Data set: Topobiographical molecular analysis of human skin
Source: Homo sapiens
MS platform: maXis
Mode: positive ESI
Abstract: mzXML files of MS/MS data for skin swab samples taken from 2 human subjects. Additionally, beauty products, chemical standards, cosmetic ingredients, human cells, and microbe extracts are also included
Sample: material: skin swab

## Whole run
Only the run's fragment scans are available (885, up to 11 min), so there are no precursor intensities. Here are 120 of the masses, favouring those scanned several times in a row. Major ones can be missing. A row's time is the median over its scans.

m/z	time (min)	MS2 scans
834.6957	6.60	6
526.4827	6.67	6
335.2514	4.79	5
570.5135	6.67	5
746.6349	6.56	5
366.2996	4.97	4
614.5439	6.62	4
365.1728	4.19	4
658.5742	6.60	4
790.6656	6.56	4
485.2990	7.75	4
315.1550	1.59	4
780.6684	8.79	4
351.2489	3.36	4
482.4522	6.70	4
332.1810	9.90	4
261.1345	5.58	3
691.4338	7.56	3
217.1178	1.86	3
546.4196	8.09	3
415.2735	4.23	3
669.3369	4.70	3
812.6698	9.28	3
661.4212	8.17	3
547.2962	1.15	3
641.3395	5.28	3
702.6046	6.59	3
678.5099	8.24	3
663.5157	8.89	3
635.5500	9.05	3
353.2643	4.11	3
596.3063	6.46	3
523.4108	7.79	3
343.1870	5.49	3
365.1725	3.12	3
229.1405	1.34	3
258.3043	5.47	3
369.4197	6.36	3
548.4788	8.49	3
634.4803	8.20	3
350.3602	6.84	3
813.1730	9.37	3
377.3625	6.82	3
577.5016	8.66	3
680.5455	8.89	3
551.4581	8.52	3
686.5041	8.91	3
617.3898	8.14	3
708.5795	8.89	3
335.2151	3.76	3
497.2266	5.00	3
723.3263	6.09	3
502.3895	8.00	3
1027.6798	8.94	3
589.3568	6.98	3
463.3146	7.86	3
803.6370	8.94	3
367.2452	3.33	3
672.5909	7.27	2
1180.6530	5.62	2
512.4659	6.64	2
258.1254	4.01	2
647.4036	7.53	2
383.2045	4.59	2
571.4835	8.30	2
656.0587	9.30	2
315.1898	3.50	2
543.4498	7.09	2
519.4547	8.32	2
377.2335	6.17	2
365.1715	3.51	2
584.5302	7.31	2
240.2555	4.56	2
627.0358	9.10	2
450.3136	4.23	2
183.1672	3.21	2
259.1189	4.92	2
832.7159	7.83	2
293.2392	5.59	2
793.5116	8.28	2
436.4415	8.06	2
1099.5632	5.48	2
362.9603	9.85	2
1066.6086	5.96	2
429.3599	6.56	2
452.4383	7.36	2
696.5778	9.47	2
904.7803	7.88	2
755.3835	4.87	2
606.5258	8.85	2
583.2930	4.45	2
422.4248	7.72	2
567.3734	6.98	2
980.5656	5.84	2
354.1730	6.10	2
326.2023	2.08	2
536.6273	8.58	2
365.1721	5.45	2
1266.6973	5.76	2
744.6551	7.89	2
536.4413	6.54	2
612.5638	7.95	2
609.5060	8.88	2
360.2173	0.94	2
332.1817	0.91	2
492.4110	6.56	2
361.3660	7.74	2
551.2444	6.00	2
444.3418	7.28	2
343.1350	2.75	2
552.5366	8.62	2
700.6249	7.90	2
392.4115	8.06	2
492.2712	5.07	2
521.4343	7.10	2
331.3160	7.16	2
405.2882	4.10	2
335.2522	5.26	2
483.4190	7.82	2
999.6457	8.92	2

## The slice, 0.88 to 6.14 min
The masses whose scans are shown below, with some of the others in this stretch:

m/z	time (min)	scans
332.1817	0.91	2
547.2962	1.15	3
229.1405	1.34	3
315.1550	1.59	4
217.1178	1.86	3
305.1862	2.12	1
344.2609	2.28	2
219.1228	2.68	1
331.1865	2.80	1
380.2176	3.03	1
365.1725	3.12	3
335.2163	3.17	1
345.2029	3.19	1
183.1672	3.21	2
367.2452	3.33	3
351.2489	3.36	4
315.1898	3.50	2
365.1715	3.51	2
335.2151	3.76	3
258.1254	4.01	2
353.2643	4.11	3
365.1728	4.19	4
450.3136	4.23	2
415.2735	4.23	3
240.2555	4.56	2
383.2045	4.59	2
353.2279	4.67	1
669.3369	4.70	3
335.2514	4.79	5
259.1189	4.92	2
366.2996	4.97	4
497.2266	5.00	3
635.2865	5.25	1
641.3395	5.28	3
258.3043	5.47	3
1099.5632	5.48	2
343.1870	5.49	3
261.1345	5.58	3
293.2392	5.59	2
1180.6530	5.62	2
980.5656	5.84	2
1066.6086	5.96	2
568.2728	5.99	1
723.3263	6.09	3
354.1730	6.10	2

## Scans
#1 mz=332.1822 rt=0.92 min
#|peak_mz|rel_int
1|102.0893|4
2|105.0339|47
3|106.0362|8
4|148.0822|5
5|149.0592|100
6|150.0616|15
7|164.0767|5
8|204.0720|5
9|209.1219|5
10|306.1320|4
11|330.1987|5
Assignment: Best ion formula, uncertain: C19H26NO4+. A better scan would help confirm this. Confidence 0.65.
Annotated peaks: 149.0592 C9H9O2+; 105.0339 C7H5O+

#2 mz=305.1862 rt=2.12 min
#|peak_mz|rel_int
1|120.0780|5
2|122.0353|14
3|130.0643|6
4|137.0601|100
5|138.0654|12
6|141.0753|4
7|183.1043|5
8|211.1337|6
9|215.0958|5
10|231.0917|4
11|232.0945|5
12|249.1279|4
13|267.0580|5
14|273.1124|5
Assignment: Best ion formula, uncertain: C17H25N2O3+. Confidence 0.58.
Possible structures for C17H24N2O3 [M+H]+ (probability): COc1cc(C2N3CC4(C)CN2CC(C)(C3)C4O)ccc1O 14%; something else 86%
Annotated peaks: 232.0945 C13H14NO3+ loss of C4H11N; 137.0601 C8H9O2+; 130.0643 C9H8N+

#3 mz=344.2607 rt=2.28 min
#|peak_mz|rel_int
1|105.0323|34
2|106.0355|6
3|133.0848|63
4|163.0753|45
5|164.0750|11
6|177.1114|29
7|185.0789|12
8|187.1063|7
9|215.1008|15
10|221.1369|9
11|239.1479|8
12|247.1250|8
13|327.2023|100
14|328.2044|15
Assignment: Best ion formula, uncertain: C22H34NO2+. A better scan would help confirm this. Some main peaks are unassigned, so the spectrum may be mixed.

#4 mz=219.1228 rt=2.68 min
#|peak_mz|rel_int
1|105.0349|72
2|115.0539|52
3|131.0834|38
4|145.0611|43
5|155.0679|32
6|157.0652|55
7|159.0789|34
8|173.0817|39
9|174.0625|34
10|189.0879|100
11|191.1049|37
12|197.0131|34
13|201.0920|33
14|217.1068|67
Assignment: Best ion formula, uncertain: C10H19O5+. A better scan would help confirm this.

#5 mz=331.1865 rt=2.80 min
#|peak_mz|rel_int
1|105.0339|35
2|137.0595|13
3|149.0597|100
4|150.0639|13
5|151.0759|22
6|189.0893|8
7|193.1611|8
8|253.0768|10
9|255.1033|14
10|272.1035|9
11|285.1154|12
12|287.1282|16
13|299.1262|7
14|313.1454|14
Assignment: Best ion formula, uncertain: C20H27O4+. A better scan would help confirm this. Confidence 0.80.
Annotated peaks: 287.1282 C17H19O4+ loss of C3H8; 189.0893 C12H13O2+; 151.0759 C9H11O2+; 149.0597 C9H9O2+; 137.0595 C8H9O2+; 105.0339 C7H5O+

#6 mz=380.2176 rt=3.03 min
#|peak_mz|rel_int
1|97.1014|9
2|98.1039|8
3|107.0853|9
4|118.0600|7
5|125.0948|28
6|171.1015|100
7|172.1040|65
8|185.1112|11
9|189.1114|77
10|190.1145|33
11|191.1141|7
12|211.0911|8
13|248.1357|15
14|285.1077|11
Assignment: Best ion formula, uncertain: C19H30N3O5+. A better scan would help confirm this. Confidence 0.79.
Annotated peaks: 189.1114 C9H17O4+; 171.1015 C9H15O3+; 125.0948 C8H13O+; 118.0600 C3H8N3O2+; 107.0853 C8H11+; 97.1014 C7H13+

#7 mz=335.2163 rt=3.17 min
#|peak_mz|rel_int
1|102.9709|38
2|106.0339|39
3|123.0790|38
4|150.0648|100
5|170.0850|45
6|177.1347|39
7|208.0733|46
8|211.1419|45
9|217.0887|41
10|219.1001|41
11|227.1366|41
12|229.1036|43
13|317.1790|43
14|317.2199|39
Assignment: Best ion formula, uncertain: C18H32NaO4+. This ion alone may not settle the call.

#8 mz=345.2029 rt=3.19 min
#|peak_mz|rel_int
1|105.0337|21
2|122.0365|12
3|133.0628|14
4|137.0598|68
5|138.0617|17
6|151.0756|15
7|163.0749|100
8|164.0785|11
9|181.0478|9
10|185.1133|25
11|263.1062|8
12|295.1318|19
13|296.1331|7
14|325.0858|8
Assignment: Best ion formula, uncertain: C21H29O4+. A better scan would help confirm this. Confidence 0.74.
Annotated peaks: 181.0478 C9H9O4+; 163.0749 C10H11O2+; 151.0756 C9H11O2+; 137.0598 C8H9O2+; 133.0628 C9H9O+; 105.0337 C7H5O+

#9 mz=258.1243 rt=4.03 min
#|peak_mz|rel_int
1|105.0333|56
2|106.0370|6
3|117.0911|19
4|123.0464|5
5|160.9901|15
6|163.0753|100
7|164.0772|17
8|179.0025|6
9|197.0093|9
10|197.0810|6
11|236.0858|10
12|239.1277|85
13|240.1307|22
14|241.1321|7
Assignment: Best ion formula, uncertain: C14H16N3O2+.

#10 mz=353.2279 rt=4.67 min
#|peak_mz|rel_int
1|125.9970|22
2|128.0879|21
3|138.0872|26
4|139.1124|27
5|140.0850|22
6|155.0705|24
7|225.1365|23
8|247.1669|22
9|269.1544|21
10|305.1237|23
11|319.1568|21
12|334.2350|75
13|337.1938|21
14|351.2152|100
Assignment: Best ion formula, uncertain: C20H33O5+. This ion alone may not settle the call.

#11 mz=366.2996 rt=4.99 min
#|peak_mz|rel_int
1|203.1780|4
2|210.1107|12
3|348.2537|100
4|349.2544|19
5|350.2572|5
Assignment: Best ion formula, uncertain: C22H40NO3+.

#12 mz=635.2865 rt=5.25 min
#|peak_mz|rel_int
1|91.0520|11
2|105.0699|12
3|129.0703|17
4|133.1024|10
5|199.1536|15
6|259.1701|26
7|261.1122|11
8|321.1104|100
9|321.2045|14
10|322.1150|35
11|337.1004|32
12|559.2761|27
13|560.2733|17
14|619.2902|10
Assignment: Best ion formula, uncertain: C37H39N4O6+. The call may need more than this one scan. Confidence 0.66.
Annotated peaks: 259.1701 C17H23O2+; 199.1536 C9H19N4O+; 129.0703 C10H9+; 105.0699 C8H9+; 91.0520 C7H7+

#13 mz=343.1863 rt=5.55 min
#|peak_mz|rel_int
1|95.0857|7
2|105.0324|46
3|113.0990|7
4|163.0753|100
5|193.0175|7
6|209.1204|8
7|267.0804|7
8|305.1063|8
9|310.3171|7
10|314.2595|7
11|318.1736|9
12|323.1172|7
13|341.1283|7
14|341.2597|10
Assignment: Best ion formula, uncertain: C21H27O4+. A better scan would help confirm this. Confidence 0.63.
Annotated peaks: 163.0753 C10H11O2+; 105.0324 C7H5O+; 95.0857 C7H11+

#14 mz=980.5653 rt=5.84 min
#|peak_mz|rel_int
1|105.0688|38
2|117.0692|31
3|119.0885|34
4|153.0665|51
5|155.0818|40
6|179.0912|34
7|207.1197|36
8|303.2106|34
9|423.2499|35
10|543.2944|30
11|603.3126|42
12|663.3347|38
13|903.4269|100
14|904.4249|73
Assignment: Best ion formula, uncertain: C51H82NO17+. A better scan would help confirm this. Confidence 0.73.
Possible structures for C51H81NO17 [M+H]+ (probability): CCCCOC(=O)C1C(O)CC2(O)CC(O)CC(O)C(O)CCC(O)CC(O)CC(=O)OC(C)C(C)C(O)C(C)C=CC=CC=CC=CC=CC=CC=CC(OC3OC(C)C(O)C(N)C3O)CC1O2 24%; CCCCOC(=O)C1C(O)CC2OC1CC(OC1OC(C)C(O)C(N)C1O)C=CC=CC=CC=CC=CC=CC=CC(C)C(O)C(C)C(C)OC(=O)CC(O)CC(O)CCC(O)C(O)CC(O)C2O 6%; something else 70%
Annotated peaks: 423.2499 C27H35O4+; 303.2106 C23H27+; 207.1197 C9H19O5+; 179.0912 C7H15O5+; 117.0692 C9H9+; 105.0688 C8H9+

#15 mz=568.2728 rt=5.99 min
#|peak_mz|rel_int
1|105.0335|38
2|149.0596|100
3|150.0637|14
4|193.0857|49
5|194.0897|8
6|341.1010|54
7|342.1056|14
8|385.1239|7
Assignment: Best ion formula, uncertain: C28H42NO11+. Confidence 0.56.
Annotated peaks: 193.0857 C11H13O3+; 149.0596 C9H9O2+; 105.0335 C7H5O+

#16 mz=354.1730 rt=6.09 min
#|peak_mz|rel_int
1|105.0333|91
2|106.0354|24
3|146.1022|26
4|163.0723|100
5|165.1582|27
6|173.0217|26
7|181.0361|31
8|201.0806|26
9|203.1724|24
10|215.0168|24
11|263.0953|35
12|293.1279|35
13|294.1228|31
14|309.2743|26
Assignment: Best ion formula, uncertain: C21H24NO4+. A better scan would help confirm this.

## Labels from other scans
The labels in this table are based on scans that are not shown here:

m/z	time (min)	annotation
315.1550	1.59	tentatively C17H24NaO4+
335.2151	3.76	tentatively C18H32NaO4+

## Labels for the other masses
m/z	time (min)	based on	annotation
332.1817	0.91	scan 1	tentatively C19H26NO4+
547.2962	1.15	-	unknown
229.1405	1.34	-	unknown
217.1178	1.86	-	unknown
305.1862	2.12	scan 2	tentatively C17H25N2O3+
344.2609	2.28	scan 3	tentatively C22H34NO2+ (the spectrum may be mixed)
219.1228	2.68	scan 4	tentatively C10H19O5+
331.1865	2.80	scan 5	tentatively C20H27O4+
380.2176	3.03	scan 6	tentatively C19H30N3O5+
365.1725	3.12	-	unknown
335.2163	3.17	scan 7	tentatively C18H32NaO4+
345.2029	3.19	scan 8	tentatively C21H29O4+
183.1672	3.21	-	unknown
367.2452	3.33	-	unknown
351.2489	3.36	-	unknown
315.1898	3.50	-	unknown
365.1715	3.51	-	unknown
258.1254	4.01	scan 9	tentatively C14H16N3O2+
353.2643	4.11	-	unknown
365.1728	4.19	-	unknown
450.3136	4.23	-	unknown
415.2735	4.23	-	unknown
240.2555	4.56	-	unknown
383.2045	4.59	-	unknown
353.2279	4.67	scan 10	tentatively C20H33O5+
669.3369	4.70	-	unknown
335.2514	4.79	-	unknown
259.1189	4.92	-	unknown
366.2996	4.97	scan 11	tentatively C22H40NO3+
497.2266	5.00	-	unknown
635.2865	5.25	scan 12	tentatively C37H39N4O6+
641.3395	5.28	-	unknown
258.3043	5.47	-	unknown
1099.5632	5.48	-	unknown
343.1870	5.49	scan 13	tentatively C21H27O4+
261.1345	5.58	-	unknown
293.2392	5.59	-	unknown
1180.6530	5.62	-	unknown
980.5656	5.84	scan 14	tentatively C51H82NO17+
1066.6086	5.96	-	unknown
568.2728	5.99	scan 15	tentatively C28H42NO11+
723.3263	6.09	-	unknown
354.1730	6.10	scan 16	tentatively C21H24NO4+